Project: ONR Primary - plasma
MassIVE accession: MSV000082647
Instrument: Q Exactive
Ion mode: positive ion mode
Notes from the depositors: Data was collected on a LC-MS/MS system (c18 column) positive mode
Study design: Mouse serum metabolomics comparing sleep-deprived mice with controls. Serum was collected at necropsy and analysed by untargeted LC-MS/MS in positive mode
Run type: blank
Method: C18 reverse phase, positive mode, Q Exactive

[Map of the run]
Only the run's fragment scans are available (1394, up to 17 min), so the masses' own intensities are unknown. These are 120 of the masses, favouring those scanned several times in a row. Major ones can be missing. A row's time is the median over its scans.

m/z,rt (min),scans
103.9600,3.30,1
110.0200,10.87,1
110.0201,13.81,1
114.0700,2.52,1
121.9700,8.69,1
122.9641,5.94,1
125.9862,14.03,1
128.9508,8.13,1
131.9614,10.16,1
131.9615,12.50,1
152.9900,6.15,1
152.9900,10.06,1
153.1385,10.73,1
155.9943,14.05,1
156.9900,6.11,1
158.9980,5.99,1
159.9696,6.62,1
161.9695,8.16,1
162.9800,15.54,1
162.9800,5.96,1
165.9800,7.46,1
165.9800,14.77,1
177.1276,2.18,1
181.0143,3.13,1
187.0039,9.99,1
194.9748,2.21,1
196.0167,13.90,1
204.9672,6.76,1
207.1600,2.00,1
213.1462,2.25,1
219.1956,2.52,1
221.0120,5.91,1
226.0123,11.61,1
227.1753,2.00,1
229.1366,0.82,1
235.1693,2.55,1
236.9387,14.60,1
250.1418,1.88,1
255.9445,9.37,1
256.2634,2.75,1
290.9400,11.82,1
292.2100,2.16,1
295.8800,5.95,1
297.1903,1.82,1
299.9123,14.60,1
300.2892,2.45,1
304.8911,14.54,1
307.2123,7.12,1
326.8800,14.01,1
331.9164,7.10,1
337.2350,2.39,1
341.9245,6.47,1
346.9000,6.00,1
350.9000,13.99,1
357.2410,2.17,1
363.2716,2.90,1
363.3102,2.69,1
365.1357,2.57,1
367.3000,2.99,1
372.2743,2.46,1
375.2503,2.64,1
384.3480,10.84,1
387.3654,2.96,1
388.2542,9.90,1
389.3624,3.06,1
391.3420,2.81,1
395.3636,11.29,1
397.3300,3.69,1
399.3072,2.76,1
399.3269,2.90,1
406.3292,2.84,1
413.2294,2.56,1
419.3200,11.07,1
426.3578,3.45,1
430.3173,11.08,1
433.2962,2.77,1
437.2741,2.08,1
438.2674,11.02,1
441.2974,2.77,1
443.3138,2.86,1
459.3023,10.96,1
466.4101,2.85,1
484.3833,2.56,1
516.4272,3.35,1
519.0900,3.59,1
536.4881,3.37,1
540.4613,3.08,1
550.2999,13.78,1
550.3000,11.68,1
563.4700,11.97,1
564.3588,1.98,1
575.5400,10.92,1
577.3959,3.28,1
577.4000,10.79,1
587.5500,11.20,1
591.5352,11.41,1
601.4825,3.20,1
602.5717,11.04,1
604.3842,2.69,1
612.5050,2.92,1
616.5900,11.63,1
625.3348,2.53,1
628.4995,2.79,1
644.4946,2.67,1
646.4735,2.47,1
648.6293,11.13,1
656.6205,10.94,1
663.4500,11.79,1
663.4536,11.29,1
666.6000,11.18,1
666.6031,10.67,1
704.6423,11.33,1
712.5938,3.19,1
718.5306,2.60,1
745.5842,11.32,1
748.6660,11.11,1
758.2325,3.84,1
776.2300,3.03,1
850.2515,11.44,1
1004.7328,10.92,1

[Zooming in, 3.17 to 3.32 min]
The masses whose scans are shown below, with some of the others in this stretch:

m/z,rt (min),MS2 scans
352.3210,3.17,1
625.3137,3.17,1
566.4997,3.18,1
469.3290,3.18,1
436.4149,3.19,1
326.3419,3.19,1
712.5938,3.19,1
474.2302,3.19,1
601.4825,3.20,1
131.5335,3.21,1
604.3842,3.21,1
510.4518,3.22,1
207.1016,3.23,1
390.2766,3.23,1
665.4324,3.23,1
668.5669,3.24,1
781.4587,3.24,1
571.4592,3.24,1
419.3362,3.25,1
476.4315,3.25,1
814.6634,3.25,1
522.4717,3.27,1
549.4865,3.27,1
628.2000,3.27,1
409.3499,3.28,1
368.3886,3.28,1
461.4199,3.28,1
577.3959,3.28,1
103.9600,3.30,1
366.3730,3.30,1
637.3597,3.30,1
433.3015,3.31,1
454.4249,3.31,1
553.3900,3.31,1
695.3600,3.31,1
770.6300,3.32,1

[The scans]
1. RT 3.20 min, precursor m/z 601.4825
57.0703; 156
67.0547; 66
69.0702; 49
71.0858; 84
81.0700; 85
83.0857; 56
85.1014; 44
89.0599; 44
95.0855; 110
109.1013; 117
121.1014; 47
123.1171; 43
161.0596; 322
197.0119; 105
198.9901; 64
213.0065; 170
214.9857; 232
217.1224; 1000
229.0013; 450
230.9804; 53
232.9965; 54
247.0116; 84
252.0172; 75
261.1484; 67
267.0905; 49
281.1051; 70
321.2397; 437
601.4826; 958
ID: Low-mass fragments fit 109.1013 C8H13+, 95.0855 C7H11+, 83.0857 C6H11+, 81.0700 C6H9+, 71.0858 C5H11+, 67.0547 C5H7+, 57.0703 C4H9+. No formula scored well. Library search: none.

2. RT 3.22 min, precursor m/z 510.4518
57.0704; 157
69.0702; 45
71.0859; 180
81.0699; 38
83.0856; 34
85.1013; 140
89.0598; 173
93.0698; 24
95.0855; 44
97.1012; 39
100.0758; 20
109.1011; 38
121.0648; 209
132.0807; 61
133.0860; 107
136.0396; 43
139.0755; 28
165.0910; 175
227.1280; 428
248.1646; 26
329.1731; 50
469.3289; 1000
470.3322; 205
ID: Low-mass fragments fit 133.0860 C6H13O3+, 132.0807 C9H10N+, 121.0648 C8H9O+, 89.0598 C4H9O2+, 85.1013 C6H13+, 71.0859 C5H11+, 57.0704 C4H9+. Possible markers: 89.0598 (polyethylene glycol unit). No formula scored well. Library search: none.

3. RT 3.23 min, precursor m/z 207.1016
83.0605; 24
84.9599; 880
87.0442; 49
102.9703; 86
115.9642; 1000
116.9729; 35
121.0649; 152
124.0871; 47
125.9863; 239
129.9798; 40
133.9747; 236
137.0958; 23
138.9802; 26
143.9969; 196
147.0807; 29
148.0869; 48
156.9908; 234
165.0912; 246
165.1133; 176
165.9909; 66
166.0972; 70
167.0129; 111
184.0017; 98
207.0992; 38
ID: Probably not a sample metabolite as such: calcium adduct ion, CaC6H19N2O3+.

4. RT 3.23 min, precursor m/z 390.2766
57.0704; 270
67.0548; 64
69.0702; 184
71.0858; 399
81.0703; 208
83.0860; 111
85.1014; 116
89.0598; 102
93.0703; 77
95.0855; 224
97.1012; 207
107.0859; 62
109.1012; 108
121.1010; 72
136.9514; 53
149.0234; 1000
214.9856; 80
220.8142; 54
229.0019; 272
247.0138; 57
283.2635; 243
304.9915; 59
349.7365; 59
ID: Ion formula C22H41KNO2+; adduct and structure open. This ion alone may not settle the call.
Annotated peaks: 283.2635: C18H35O2+; 121.1010: C9H13+; 109.1012: C8H13+; 107.0859: C8H11+; 97.1012: C7H13+; 95.0855: C7H11+; 93.0703: C7H9+; 85.1014: C6H13+; 83.0860: C6H11+; 81.0703: C6H9+; 71.0858: C5H11+; 69.0702: C5H9+; 67.0548: C5H7+; 57.0704: C4H9+

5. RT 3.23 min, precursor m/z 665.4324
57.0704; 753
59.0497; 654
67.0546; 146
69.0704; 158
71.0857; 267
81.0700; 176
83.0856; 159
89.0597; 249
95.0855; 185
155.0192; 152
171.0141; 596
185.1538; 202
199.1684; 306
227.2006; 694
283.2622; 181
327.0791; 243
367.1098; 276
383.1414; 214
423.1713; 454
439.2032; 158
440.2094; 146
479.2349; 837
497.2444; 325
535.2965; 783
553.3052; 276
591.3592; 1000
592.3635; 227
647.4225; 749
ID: Neutral losses: H2O to 647.4225. Low-mass fragments fit 95.0855 C7H11+, 89.0597 C4H9O2+, 83.0856 C6H11+, 81.0700 C6H9+, 71.0857 C5H11+, 69.0704 C5H9+, 67.0546 C5H7+, 59.0497 C3H7O+, 57.0704 C4H9+. Possible markers: 89.0597 (polyethylene glycol unit). Candidate ion formulas, none certain: C31H61N4O11+ 0.18. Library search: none.

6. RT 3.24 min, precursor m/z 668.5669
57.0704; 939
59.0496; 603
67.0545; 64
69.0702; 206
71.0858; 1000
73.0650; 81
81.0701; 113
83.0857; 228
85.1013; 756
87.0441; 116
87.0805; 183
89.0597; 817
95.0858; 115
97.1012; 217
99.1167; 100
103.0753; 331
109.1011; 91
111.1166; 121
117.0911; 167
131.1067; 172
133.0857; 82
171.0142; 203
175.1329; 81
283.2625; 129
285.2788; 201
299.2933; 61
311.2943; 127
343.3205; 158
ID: Likely formula C36H74O9 ([M+NH4]+, ion C36H78NO9+).
Annotated peaks: 343.3205: C21H43O3+; 311.2943: C20H39O2+; 285.2788: C18H37O2+; 283.2625: C18H35O2+; 175.1329: C9H19O3+; 131.1067: C7H15O2+; 117.0911: C6H13O2+; 111.1166: C8H15+; 109.1011: C8H13+; 103.0753: C5H11O2+; 99.1167: C7H15+; 97.1012: C7H13+; 95.0858: C7H11+; 87.0805: C5H11O+; 87.0441: C4H7O2+; 85.1013: C6H13+; 83.0857: C6H11+; 81.0701: C6H9+; 73.0650: C4H9O+; 71.0858: C5H11+; 69.0702: C5H9+; 67.0545: C5H7+; 59.0496: C3H7O+; 57.0704: C4H9+
Ranked candidates for C36H74O9 [M+NH4]+: CCCCCCCCCCCCCCOCC(C)OCC(C)OCC(C)OCC(C)OCC(C)OCC(C)OCCOCCO: 0.17; CCCCCCCCCCCCCCCOCC(C)OCC(C)OCC(C)OCC(C)OCC(C)OCCOCCOCCO: 0.08; CCCCCCCCCCCCCCCCOCC(C)OCC(C)OCC(C)OCC(C)OCCOCCOCCOCCO (in silico): 0.03; something else: 0.72

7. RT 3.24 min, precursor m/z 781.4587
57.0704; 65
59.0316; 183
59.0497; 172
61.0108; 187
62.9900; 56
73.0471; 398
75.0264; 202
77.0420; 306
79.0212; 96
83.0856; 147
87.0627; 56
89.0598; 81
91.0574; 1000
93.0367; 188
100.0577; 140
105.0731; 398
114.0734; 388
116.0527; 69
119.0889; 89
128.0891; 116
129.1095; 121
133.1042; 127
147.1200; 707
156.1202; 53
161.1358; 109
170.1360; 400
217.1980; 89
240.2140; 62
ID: Low-mass fragments fit 89.0598 C4H9O2+, 83.0856 C6H11+, 59.0497 C3H7O+, 57.0704 C4H9+. No formula scored well. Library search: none.

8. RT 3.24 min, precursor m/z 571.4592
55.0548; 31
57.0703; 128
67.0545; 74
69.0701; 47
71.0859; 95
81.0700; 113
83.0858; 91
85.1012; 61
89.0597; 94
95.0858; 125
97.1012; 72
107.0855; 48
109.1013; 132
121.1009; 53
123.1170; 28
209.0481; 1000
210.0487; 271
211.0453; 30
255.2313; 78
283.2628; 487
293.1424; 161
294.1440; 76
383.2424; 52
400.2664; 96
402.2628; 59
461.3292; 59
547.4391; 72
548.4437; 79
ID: Low-mass fragments fit 121.1009 C9H13+, 109.1013 C8H13+, 97.1012 C7H13+, 95.0858 C7H11+, 89.0597 C4H9O2+, 85.1012 C6H13+, 83.0858 C6H11+, 81.0700 C6H9+, 71.0859 C5H11+, 67.0545 C5H7+, 57.0703 C4H9+. No formula scored well. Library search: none.

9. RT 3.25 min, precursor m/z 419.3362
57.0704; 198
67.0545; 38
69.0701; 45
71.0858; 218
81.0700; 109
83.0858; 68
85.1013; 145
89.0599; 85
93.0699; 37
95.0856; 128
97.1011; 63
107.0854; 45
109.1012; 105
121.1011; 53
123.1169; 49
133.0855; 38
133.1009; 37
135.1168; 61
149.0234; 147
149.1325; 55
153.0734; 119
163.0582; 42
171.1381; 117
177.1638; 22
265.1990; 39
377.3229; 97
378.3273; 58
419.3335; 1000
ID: Low-mass fragments fit 171.1381 C10H19O2+, 149.1325 C11H17+, 135.1168 C10H15+, 133.1009 C10H13+, 133.0855 C6H13O3+, 123.1169 C9H15+, 121.1011 C9H13+, 109.1012 C8H13+, 107.0854 C8H11+, 97.1011 C7H13+, 95.0856 C7H11+, 93.0699 C7H9+, 89.0599 C4H9O2+, 85.1013 C6H13+, 83.0858 C6H11+, 81.0700 C6H9+, 71.0858 C5H11+, 69.0701 C5H9+, 67.0545 C5H7+, 57.0704 C4H9+. Possible markers: 133.0855 (polyethylene glycol unit), 89.0599 (polyethylene glycol unit). No formula scored well. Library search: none.

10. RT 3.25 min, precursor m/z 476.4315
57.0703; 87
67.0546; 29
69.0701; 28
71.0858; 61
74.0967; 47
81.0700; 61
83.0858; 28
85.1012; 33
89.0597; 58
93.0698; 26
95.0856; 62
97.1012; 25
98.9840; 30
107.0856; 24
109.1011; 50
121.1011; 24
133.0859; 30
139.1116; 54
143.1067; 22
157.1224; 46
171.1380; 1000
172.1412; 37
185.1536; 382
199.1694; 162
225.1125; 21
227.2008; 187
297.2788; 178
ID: Candidate ion formulas, none certain: C27H58NO5+ 0.51. Top candidate: [M+NH4]+ of C27H54O5. Assuming C27H58NO5+: peaks explained: 227.2008 C14H27O2+, 199.1694 C12H23O2+, 185.1536 C11H21O2+, 171.1380 C10H19O2+, 157.1224 C9H17O2+, 139.1116 C9H15O+, 109.1011 C8H13+, 95.0856 C7H11+, 81.0700 C6H9+, 71.0858 C5H11+, 57.0703 C4H9+. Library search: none.

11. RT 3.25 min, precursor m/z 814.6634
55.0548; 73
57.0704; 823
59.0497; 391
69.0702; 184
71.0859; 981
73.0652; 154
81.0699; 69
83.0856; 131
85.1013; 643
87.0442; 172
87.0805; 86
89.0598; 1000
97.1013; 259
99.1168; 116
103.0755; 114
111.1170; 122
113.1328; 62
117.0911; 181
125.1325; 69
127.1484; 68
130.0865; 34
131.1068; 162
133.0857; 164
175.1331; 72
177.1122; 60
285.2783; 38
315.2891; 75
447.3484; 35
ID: [M+NH4]+ of C43H88O12; a weak lead is CCCCCCCCCCCCCCCCCCOCCOCCOCCCCCOCCOCCOCCOCCOCCOCCOCCOCCO or something close to it.
Annotated peaks: 315.2891: C19H39O3+; 175.1331: C9H19O3+; 131.1068: C7H15O2+; 127.1484: C9H19+; 125.1325: C9H17+; 117.0911: C6H13O2+; 113.1328: C8H17+; 111.1170: C8H15+; 103.0755: C5H11O2+; 99.1168: C7H15+; 97.1013: C7H13+; 87.0805: C5H11O+; 87.0442: C4H7O2+; 85.1013: C6H13+; 83.0856: C6H11+; 81.0699: C6H9+; 73.0652: C4H9O+; 71.0859: C5H11+; 69.0702: C5H9+; 59.0497: C3H7O+; 57.0704: C4H9+; 55.0548: C4H7+

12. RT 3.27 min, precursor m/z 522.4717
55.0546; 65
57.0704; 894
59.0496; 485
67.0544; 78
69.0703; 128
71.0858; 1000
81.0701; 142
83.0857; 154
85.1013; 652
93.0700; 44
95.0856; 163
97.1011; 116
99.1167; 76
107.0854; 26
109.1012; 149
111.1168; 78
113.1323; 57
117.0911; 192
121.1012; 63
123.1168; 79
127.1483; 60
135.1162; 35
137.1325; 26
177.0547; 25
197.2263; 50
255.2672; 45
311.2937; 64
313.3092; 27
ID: Likely formula C29H60O6 ([M+NH4]+, ion C29H64NO6+). Class: Organooxygen compounds.
Annotated peaks: 197.2263: C14H29+; 127.1483: C9H19+; 123.1168: C9H15+; 121.1012: C9H13+; 117.0911: C6H13O2+; 113.1323: C8H17+; 111.1168: C8H15+; 109.1012: C8H13+; 99.1167: C7H15+; 97.1011: C7H13+; 95.0856: C7H11+; 93.0700: C7H9+; 85.1013: C6H13+; 83.0857: C6H11+; 81.0701: C6H9+; 71.0858: C5H11+; 69.0703: C5H9+; 67.0544: C5H7+; 59.0496: C3H7O+; 57.0704: C4H9+; 55.0546: C4H7+
Ranked candidates for C29H60O6 [M+NH4]+: CCCCCCCCCCCCCCOCC(C)OCC(C)OCC(C)OCC(C)OCC(C)O (in silico): 0.15; something else: 0.85

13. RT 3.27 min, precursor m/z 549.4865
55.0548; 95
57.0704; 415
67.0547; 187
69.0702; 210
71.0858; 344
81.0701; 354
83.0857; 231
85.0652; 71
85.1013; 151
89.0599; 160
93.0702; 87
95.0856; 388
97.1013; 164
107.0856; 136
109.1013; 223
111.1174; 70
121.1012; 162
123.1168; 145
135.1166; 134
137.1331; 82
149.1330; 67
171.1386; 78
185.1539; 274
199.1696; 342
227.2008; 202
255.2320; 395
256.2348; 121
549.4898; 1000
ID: Likely formula C35H66O5 ([M+H-H2O]+, ion C35H65O4+).
Annotated peaks: 549.4898: C35H65O4+ precursor; 255.2320: C16H31O2+; 227.2008: C14H27O2+; 199.1696: C12H23O2+; 185.1539: C11H21O2+; 171.1386: C10H19O2+; 149.1330: C11H17+; 137.1331: C10H17+; 135.1166: C10H15+; 123.1168: C9H15+; 121.1012: C9H13+; 111.1174: C8H15+; 109.1013: C8H13+; 107.0856: C8H11+; 97.1013: C7H13+; 95.0856: C7H11+; 93.0702: C7H9+; 85.1013: C6H13+; 85.0652: C5H9O+; 83.0857: C6H11+; 81.0701: C6H9+; 71.0858: C5H11+; 69.0702: C5H9+; 67.0547: C5H7+; 57.0704: C4H9+; 55.0548: C4H7+

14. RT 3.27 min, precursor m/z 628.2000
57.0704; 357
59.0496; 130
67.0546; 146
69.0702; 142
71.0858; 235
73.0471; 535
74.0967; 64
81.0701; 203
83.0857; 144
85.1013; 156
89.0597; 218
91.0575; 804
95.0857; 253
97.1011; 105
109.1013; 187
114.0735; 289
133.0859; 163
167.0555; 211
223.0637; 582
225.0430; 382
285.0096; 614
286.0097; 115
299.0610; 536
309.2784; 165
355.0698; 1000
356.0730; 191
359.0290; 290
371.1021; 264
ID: Reads as siloxane background ion.

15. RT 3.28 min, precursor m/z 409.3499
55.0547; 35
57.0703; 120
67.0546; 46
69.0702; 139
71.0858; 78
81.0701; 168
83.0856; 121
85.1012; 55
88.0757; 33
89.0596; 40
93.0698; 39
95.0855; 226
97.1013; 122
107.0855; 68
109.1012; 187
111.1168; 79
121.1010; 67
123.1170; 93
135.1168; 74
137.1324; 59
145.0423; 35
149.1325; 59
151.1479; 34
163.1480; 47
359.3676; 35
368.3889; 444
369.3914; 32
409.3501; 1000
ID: Low-mass fragments fit 163.1480 C12H19+, 151.1479 C11H19+, 149.1325 C11H17+, 137.1324 C10H17+, 135.1168 C10H15+, 123.1170 C9H15+, 121.1010 C9H13+, 111.1168 C8H15+, 109.1012 C8H13+, 107.0855 C8H11+, 97.1013 C7H13+, 95.0855 C7H11+, 93.0698 C7H9+, 89.0596 C4H9O2+, 88.0757 C4H10NO+, 85.1012 C6H13+, 83.0856 C6H11+, 81.0701 C6H9+, 71.0858 C5H11+, 69.0702 C5H9+, 67.0546 C5H7+, 57.0703 C4H9+, 55.0547 C4H7+. No formula scored well. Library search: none.

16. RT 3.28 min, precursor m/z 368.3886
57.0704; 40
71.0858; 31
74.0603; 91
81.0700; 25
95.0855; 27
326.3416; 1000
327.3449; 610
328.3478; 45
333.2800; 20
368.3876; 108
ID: Ion formula C24H50NO+; adduct and structure open.
Annotated peaks: 368.3876: C24H50NO+ precursor; 326.3416: C21H44NO+ loss of C3H6; 74.0603: C3H8NO+

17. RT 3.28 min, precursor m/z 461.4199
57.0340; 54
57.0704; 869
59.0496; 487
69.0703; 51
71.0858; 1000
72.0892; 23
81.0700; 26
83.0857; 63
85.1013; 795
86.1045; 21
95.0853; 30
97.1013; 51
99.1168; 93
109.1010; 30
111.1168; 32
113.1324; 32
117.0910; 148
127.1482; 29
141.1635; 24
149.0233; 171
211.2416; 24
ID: Best ion formula, uncertain: C27H57O5+.
Annotated peaks: 117.0910: C6H13O2+; 99.1168: C7H15+; 97.1013: C7H13+; 85.1013: C6H13+; 83.0857: C6H11+; 71.0858: C5H11+; 69.0703: C5H9+; 59.0496: C3H7O+; 57.0704: C4H9+; 57.0340: C3H5O+
Ranked candidates for C27H56O5 [M+H]+: CCCCCCCCCCCCCCCOCC(C)OCC(C)OCC(C)OCC(C)O (in silico): 0.15; something else: 0.85

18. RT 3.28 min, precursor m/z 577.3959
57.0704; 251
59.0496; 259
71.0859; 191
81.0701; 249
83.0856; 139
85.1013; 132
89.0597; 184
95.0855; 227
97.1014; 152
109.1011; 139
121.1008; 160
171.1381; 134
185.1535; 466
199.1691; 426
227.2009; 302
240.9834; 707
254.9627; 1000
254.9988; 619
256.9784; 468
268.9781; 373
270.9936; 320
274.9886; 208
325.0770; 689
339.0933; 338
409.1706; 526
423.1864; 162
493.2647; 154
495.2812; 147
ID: Low-mass fragments fit 171.1381 C10H19O2+, 121.1008 C9H13+, 109.1011 C8H13+, 97.1014 C7H13+, 95.0855 C7H11+, 89.0597 C4H9O2+, 85.1013 C6H13+, 83.0856 C6H11+, 81.0701 C6H9+, 71.0859 C5H11+, 59.0496 C3H7O+, 57.0704 C4H9+. Possible markers: 89.0597 (polyethylene glycol unit). No formula scored well. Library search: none.

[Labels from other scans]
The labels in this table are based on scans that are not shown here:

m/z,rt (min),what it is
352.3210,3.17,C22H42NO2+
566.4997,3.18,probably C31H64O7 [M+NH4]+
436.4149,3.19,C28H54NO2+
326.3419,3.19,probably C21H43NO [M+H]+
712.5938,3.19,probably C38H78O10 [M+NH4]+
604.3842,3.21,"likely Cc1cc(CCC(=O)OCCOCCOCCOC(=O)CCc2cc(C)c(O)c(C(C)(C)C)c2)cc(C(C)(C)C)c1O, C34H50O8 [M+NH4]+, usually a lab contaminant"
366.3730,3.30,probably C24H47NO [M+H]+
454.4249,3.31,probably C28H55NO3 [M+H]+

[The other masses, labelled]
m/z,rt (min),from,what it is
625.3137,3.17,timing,"probably [M+K]+ of the molecule that gives 604.3842 (C34H50O8), usually a lab contaminant"
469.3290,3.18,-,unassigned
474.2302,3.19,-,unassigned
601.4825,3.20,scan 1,unassigned
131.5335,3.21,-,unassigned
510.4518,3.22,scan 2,unassigned
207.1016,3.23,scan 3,probably a calcium adduct ion
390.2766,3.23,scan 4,probably C22H41KNO2+
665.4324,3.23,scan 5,unassigned
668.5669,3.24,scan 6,probably C36H74O9 [M+NH4]+
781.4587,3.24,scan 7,unassigned
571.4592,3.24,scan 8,unassigned
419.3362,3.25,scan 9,unassigned
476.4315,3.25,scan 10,unassigned
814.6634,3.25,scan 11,"tentatively CCCCCCCCCCCCCCCCCCOCCOCCOCCCCCOCCOCCOCCOCCOCCOCCOCCOCCO or an isomer, C43H88O12 [M+NH4]+, usually a lab contaminant"
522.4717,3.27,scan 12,probably C29H60O6 [M+NH4]+
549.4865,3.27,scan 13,probably C35H66O5 [M+H-H2O]+
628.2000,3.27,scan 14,probably a siloxane background ion
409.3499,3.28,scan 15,unassigned
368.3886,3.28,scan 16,C24H50NO+
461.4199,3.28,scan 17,tentatively C27H57O5+
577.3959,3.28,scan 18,unassigned
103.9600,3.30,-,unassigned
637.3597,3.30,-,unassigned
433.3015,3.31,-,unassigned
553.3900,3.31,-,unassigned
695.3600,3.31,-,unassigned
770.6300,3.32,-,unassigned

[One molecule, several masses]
- At 3.21 min, 2 masses probably come from one molecule, likely Cc1cc(CCC(=O)OCCOCCOCCOC(=O)CCc2cc(C)c(O)c(C(C)(C)C)c2)cc(C(C)(C)C)c1O (C34H50O8), usually a lab contaminant: 604.3842 [M+NH4]+ and 625.3137 [M+K]+.